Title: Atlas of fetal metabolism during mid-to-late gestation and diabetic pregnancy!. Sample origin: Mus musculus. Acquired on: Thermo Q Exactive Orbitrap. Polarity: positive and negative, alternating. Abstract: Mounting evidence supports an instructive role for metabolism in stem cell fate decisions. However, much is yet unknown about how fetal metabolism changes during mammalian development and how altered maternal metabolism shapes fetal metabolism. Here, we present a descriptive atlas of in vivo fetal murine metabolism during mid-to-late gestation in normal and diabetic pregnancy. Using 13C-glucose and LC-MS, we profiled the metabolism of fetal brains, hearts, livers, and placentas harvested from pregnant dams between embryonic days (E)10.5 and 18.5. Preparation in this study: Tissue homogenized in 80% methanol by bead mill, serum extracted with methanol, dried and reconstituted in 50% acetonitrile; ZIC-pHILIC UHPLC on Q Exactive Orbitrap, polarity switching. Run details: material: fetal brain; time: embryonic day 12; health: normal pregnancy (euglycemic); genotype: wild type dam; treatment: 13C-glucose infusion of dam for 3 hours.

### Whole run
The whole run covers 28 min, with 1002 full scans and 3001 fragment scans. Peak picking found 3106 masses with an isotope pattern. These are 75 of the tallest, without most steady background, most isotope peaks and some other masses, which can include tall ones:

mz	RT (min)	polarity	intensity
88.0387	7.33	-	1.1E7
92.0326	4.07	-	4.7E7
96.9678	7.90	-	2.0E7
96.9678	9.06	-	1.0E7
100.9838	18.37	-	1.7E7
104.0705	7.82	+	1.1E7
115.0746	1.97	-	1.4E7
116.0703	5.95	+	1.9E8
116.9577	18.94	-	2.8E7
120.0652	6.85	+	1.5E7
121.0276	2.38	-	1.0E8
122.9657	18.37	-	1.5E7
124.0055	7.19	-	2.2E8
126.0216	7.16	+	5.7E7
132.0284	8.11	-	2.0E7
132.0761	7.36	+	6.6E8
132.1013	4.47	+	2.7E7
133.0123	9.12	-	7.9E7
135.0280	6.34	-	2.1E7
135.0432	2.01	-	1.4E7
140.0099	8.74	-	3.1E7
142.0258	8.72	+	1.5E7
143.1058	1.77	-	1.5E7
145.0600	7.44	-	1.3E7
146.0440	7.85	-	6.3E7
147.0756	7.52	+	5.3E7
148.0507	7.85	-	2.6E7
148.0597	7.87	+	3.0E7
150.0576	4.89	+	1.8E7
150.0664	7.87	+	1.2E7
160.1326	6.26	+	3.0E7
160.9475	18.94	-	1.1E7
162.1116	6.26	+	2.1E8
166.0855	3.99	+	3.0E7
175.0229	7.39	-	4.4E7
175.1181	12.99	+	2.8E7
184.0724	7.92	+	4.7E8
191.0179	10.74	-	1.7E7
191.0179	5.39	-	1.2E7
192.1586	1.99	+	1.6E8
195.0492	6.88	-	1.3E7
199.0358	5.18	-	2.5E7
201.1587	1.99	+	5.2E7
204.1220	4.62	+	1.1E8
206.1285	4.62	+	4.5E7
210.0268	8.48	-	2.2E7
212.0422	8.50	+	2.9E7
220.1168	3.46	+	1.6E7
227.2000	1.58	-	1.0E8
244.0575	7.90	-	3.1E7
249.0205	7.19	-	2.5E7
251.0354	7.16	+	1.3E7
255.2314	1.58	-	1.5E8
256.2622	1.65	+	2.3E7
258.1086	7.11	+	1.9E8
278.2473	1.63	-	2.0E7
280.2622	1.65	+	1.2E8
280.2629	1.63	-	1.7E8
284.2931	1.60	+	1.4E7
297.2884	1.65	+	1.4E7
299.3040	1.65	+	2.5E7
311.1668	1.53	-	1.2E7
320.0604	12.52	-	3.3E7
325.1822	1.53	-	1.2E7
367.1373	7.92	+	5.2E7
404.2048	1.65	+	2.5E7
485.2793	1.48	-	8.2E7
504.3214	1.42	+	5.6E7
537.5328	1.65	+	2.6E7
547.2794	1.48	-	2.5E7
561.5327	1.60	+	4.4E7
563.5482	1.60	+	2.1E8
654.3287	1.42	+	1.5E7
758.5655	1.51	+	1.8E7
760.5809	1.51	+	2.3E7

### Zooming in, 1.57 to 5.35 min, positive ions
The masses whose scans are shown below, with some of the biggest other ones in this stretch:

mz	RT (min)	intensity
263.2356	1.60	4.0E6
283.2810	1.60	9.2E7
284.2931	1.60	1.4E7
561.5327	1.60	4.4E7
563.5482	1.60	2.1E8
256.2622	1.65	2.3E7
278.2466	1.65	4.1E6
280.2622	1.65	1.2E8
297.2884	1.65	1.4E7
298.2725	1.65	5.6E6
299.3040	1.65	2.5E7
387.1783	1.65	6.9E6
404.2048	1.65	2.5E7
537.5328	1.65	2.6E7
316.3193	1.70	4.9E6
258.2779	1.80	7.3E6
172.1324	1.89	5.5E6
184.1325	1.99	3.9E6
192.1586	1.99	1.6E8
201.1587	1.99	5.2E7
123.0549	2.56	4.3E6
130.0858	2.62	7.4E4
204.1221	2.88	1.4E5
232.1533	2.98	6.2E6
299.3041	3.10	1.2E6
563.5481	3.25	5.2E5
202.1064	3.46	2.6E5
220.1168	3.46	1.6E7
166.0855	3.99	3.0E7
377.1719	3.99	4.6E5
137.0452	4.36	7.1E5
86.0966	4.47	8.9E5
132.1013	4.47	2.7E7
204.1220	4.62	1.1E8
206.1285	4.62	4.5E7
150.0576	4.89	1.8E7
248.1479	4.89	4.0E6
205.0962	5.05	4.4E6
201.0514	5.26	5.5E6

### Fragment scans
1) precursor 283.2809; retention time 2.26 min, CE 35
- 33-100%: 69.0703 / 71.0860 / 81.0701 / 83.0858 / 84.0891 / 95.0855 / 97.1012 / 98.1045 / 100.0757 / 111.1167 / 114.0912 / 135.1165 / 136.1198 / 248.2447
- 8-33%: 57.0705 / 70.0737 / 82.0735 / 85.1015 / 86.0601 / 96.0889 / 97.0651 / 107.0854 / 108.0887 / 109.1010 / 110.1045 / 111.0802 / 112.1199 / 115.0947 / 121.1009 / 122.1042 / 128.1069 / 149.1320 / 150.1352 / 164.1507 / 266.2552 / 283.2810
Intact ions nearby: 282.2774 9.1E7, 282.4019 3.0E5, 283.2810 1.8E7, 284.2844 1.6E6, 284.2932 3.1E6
Likely the lipid FA 18:1 amide (C18H35NO, [M+H]+). The selected precursor is its M+1 isotope peak. (p = 0.70)

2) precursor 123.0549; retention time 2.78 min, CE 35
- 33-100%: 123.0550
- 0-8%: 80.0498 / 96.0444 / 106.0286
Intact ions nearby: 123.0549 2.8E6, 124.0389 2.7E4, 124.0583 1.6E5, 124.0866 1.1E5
Nicotinamide, NC(=O)c1cccnc1; C6H6N2O, [M+H]+. No standard was run. (p = 0.91).
Candidates for C6H6N2O [M+H]+, with the chance of each:
- Nicotinamide, NC(=O)c1cccnc1 0.91
- not listed 0.09
Fragment ions:
- m/z 123.0550 precursor
- m/z 106.0286 C6H4NO+ (NH3 lost)
- m/z 96.0444 C5H6NO+ (HCN lost)
- m/z 80.0498 C5H6N+ (HNCO lost)

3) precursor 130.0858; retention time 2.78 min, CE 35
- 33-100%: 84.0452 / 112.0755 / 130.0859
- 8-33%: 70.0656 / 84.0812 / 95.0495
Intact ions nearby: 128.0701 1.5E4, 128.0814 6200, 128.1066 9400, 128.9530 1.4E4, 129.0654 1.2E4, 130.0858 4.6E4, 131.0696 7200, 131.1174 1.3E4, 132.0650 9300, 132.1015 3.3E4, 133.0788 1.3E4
Ion C6H12NO2+, likely [M+H]+ of C6H11NO2; structure open. (p = 0.85).
Fragment ions:
- m/z 130.0859 precursor
- m/z 112.0755 C6H10NO+ (H2O lost)
- m/z 95.0495 C6H7O+ (H2O + NH3 lost)
- m/z 84.0812 C5H10N+ (CH2O2 lost)
- m/z 84.0452 C4H6NO+ (C2H6O lost)
- m/z 70.0656 C4H8N+ (C2H4O2 lost)

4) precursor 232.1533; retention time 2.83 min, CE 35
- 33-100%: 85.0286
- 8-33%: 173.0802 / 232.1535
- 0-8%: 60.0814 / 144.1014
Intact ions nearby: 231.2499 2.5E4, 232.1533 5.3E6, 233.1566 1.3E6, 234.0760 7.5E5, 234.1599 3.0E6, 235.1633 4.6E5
C11H22NO4, seen as [M]+: CAR 4:0.
Fragment ions:
- m/z 232.1535 precursor
- m/z 173.0802 C8H13O4+ (C3H9N lost)
- m/z 144.1014 C7H14NO2+ (C4H8O2 lost)
- m/z 85.0286 C4H5O2+ (C7H17NO2 lost)
- m/z 60.0814 C3H10N+ (C8H12O4 lost)

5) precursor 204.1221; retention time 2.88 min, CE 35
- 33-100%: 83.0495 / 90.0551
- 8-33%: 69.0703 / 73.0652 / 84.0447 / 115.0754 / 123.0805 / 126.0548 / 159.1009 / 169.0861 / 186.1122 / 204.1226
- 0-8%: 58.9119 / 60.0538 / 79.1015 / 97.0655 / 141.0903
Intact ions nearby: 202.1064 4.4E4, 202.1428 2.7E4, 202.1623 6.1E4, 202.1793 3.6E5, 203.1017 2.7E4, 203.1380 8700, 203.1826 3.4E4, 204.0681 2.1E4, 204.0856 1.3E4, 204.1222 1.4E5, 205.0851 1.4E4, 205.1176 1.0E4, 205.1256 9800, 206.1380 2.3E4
Ion formula C9H18NO4+; adduct and structure open. (p = 0.99).
Fragment ions:
- m/z 204.1226 precursor
- m/z 186.1122 C9H16NO3+ (H2O lost)
- m/z 169.0861 C9H13O3+ (H2O + NH3 lost)
- m/z 159.1009 C8H15O3+ (CH3NO lost)
- m/z 141.0903 C8H13O2+ (CH5NO2 lost)
- m/z 126.0548 C6H8NO2+
- m/z 123.0805 C8H11O+
- m/z 115.0754 C6H11O2+ (C3H7NO2 lost)
- m/z 97.0655 C6H9O+ (C3H9NO3 lost)
- m/z 90.0551 C3H8NO2+ (C6H10O2 lost)
- m/z 84.0447 C4H6NO+ (C5H12O3 lost)
- m/z 83.0495 C5H7O+ (C4H11NO3 lost)
- m/z 73.0652 C4H9O+ (C5H9NO3 lost)
- m/z 69.0703 C5H9+ (C4H9NO4 lost)

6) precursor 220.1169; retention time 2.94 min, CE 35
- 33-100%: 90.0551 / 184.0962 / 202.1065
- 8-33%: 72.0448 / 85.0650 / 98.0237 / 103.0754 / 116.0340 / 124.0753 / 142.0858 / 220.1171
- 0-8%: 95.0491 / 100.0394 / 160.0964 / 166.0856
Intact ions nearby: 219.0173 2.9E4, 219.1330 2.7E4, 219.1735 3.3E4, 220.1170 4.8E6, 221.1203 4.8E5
Neutral formula C9H17NO5 ([M+H]+); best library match pantothenic acid, SMILES CC(C)(CO)C(O)C(=O)NCCC(=O)O.
Fragment ions:
- m/z 220.1171 precursor
- m/z 202.1065 C9H16NO4+ (H2O lost)
- m/z 184.0962 C9H14NO3+ (2 H2O lost)
- m/z 166.0856 C9H12NO2+ (3 H2O lost)
- m/z 160.0964 C7H14NO3+ (piece *CNC(=O)C(O)C(C)(C)CO)
- m/z 142.0858 C7H12NO2+ (C2H6O3 lost)
- m/z 124.0753 C7H10NO+
- m/z 116.0340 C4H6NO3+ (piece *C(=O)NCCC(=O)O)
- m/z 103.0754 C5H11O2+ (piece *C(O)C(C)(C)CO)
- m/z 100.0394 C4H6NO2+ (C5H12O3 lost)
- m/z 98.0237 C4H4NO2+
- m/z 95.0491 C6H7O+
- m/z 90.0551 C3H8NO2+ (C6H10O3 lost)
- m/z 85.0650 C5H9O+ (C4H9NO4 lost)
- m/z 72.0448 C3H6NO+ (C6H12O4 lost)

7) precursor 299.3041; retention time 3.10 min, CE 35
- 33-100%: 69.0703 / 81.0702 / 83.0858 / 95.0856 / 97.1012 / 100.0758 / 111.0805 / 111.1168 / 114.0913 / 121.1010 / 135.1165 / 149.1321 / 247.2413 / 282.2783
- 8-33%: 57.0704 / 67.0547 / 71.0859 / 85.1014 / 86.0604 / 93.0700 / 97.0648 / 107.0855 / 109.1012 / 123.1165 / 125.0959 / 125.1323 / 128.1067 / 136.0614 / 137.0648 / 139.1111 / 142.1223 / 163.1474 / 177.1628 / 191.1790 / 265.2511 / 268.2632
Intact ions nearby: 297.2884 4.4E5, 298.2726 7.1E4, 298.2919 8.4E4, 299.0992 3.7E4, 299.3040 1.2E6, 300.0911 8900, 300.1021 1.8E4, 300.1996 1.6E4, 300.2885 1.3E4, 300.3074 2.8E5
Best ion formula, uncertain: C18H39N2O+. (p = 0.63).
Candidates for C18H38N2O [M+H]+, with the chance of each:
- 12-aminooctadecanamide, CCCCCCC(N)CCCCCCCCCCC(N)=O 0.15
- not listed 0.85
Fragment ions:
- m/z 282.2783 C18H36NO+ (NH3 lost)
- m/z 268.2632 C17H34NO+ (CH5N lost)
- m/z 163.1474 C12H19+
- m/z 149.1321 C11H17+
- m/z 142.1223 C8H16NO+ (C10H23N lost)
- m/z 139.1111 C9H15O+
- m/z 135.1165 C10H15+
- m/z 128.1067 C7H14NO+ (C11H25N lost)
- m/z 125.1323 C9H17+ (C9H22N2O lost)
- m/z 125.0959 C8H13O+
- m/z 123.1165 C9H15+
- m/z 121.1010 C9H13+
- m/z 114.0913 C6H12NO+ (C12H27N lost)
- m/z 111.1168 C8H15+ (C10H24N2O lost)
- m/z 111.0805 C7H11O+
- m/z 109.1012 C8H13+
- m/z 107.0855 C8H11+
- m/z 100.0758 C5H10NO+ (C13H29N lost)
- m/z 97.1012 C7H13+
- m/z 97.0648 C6H9O+
- m/z 95.0856 C7H11+
- m/z 93.0700 C7H9+
- m/z 86.0604 C4H8NO+
- m/z 85.1014 C6H13+
- m/z 83.0858 C6H11+
- m/z 81.0702 C6H9+
- m/z 71.0859 C5H11+
- m/z 69.0703 C5H9+
- m/z 67.0547 C5H7+
- m/z 57.0704 C4H9+

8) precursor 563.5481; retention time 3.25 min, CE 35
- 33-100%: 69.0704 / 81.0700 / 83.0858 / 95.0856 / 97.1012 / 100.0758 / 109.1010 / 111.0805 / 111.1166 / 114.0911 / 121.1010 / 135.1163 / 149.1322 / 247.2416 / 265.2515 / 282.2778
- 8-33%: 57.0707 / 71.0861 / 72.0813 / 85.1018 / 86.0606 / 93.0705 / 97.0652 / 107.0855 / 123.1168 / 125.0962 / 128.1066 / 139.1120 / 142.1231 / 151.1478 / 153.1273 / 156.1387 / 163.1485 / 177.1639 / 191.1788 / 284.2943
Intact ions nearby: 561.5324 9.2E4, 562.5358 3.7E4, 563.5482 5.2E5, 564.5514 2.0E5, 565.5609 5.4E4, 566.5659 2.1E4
Ion formula C36H71N2O2+; adduct and structure open. (p = 1.00).
Fragment ions:
- m/z 284.2943 C18H38NO+
- m/z 282.2778 C18H36NO+
- m/z 265.2515 C18H33O+
- m/z 247.2416 C18H31+
- m/z 191.1788 C14H23+
- m/z 177.1639 C13H21+
- m/z 163.1485 C12H19+
- m/z 156.1387 C9H18NO+
- m/z 153.1273 C10H17O+
- m/z 151.1478 C11H19+
- m/z 149.1322 C11H17+
- m/z 142.1231 C8H16NO+
- m/z 139.1120 C9H15O+
- m/z 135.1163 C10H15+
- m/z 128.1066 C7H14NO+
- m/z 125.0962 C8H13O+
- m/z 123.1168 C9H15+
- m/z 121.1010 C9H13+
- m/z 114.0911 C6H12NO+
- m/z 111.1166 C8H15+
- m/z 111.0805 C7H11O+
- m/z 109.1010 C8H13+
- m/z 107.0855 C8H11+
- m/z 100.0758 C5H10NO+
- m/z 97.1012 C7H13+
- m/z 97.0652 C6H9O+
- m/z 95.0856 C7H11+
- m/z 93.0705 C7H9+
- m/z 86.0606 C4H8NO+
- m/z 85.1018 C6H13+
- m/z 83.0858 C6H11+
- m/z 81.0700 C6H9+
- m/z 72.0813 C4H10N+
- m/z 71.0861 C5H11+
- m/z 69.0704 C5H9+
- m/z 57.0707 C4H9+

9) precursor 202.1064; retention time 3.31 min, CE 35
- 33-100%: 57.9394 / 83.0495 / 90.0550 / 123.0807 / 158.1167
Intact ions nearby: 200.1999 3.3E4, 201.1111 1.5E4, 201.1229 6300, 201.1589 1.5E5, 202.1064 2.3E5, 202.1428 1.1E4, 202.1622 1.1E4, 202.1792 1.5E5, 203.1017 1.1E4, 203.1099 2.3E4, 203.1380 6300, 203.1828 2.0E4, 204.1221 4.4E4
This mass peaks at the same time as that of scan 6, whose fragments include this mass, so it may be a piece broken off in the ion source. Going by this scan only: Ion formula C9H16NO4+; adduct and structure open. (p = 0.94).
Fragment ions:
- m/z 158.1167 C8H16NO2+ (CO2 lost)
- m/z 123.0807 C8H11O+ (CH5NO3 lost)
- m/z 90.0550 C3H8NO2+ (C6H8O2 lost)
- m/z 83.0495 C5H7O+ (C4H9NO3 lost)

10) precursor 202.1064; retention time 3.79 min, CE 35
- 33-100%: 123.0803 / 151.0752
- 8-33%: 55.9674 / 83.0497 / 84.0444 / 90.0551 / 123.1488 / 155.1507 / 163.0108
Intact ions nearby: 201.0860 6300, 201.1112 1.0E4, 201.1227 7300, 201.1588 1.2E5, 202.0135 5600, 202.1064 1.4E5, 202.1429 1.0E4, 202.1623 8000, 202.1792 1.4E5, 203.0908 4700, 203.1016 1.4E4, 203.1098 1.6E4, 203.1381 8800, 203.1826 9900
This mass peaks at the same time as that of scan 6, whose fragments include this mass, so it may be a piece formed before the scan. Going by this scan only: Best ion formula, uncertain: C9H16NO4+. The spectrum may be mixed.

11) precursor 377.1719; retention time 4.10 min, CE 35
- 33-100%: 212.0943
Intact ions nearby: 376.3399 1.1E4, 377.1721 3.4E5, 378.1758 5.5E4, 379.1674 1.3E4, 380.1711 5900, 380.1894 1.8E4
Candidate ion formulas, none certain: C16H29N2O6S+ 0.29.

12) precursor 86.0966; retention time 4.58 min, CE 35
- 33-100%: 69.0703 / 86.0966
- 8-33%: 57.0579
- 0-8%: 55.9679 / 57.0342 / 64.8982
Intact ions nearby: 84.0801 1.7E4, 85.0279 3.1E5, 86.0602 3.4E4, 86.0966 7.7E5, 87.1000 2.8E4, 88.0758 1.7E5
Ion formula C5H12N+; adduct and structure open. (p = 0.91).
Candidates for C5H11N [M+H]+, with the chance of each:
- Piperidine, C1CCNCC1 0.10
- not listed 0.90
Fragment ions:
- m/z 86.0966 precursor
- m/z 69.0703 C5H9+ (NH3 lost)

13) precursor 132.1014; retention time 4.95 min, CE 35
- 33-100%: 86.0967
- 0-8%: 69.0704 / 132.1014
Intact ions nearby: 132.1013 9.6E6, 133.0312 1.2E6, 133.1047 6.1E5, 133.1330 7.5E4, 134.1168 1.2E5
Ion C6H14NO2+, likely [M+H]+ of C6H13NO2; structure open. (p = 0.81).
Fragment ions:
- m/z 132.1014 precursor
- m/z 86.0967 C5H12N+ (CH2O2 lost)
- m/z 69.0704 C5H9+ (CH5NO2 lost)

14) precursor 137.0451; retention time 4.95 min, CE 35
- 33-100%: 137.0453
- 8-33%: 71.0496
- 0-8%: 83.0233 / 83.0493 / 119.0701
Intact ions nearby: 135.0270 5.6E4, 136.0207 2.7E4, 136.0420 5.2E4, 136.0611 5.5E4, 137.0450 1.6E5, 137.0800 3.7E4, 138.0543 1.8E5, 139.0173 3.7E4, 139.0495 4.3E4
Ion formula C5H5N4O+; adduct and structure open. A better scan would help confirm this.

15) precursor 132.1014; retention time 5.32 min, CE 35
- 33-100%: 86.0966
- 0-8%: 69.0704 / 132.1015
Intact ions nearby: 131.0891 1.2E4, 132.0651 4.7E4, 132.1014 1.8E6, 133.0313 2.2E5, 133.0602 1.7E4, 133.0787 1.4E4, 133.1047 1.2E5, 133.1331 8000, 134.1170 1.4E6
[M+H]+ of C6H13NO2; a weak lead is Isoleucine, CCC(C)C(N)C(=O)O or something close to it. (p = 0.53).
Fragment ions:
- m/z 132.1015 precursor
- m/z 86.0966 C5H12N+ (CH2O2 lost)
- m/z 69.0704 C5H9+ (CH5NO2 lost)

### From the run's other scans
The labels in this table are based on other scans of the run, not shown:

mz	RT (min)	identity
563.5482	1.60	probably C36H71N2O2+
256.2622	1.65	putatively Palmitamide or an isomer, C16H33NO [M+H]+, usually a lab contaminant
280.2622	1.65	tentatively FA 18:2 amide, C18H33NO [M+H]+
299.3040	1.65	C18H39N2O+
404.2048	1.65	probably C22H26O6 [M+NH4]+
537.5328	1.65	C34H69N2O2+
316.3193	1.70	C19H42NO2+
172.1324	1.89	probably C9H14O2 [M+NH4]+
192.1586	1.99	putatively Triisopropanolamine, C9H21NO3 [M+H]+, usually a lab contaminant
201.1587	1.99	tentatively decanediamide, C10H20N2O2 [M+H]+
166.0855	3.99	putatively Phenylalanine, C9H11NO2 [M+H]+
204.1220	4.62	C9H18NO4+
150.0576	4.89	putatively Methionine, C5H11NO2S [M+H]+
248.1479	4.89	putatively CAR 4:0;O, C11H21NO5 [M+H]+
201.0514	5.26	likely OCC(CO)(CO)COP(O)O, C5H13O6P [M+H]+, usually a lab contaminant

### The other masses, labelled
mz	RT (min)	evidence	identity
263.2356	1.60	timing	probably [M+H-NH3]+ of the molecule that gives 280.2622 (tentatively FA 18:2 amide)
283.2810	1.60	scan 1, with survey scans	probably an isotope peak of 282.2774
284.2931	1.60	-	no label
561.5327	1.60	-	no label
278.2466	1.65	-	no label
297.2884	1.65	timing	probably [M+NH4]+ of the molecule that gives 280.2622 (tentatively FA 18:2 amide)
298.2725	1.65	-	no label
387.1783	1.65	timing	probably [M+H]+ of the molecule that gives 404.2048 (C22H26O6)
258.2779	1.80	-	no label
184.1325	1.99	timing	probably [M+H-NH3]+ of the molecule that gives 201.1587 (tentatively decanediamide)
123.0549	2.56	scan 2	Nicotinamide, C6H6N2O [M+H]+
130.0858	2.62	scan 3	probably C6H11NO2 [M+H]+
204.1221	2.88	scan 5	C9H18NO4+
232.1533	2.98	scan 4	putatively CAR 4:0, C11H22NO4 [M]+
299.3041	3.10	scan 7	tentatively C18H39N2O+
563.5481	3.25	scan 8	C36H71N2O2+
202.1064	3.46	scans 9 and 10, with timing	C9H16NO4+, probably an in-source fragment of the molecule that gives 220.1168 (putatively pantothenic acid)
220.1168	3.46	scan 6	putatively pantothenic acid, C9H17NO5 [M+H]+
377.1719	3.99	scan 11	no label
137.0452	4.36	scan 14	probably C5H5N4O+
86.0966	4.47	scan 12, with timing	C5H12N+, probably an in-source fragment of the molecule that gives 132.1013 (tentatively Isoleucine or an isomer)
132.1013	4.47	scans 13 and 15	tentatively Isoleucine or an isomer, C6H13NO2 [M+H]+
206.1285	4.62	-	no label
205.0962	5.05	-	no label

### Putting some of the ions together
- At 1.65 min, 3 masses probably come from one molecule, tentatively FA 18:2 amide (C18H33NO): 280.2622 [M+H]+, 297.2884 [M+NH4]+ and 263.2356 [M+H-NH3]+.
- At 1.65 min, 2 masses probably come from one molecule, C22H26O6: 404.2048 [M+NH4]+ and 387.1783 [M+H]+.
- At 1.99 min, 2 masses probably come from one molecule, tentatively decanediamide (C10H20N2O2): 201.1587 [M+H]+ and 184.1325 [M+H-NH3]+.
- At 3.46 min, 2 masses probably come from one molecule, putatively pantothenic acid (C9H17NO5): 220.1168 [M+H]+ and 202.1064 fragment.
- At 4.47 min, 2 masses probably come from one molecule, tentatively Isoleucine or an isomer (C6H13NO2): 132.1013 [M+H]+ and 86.0966 fragment.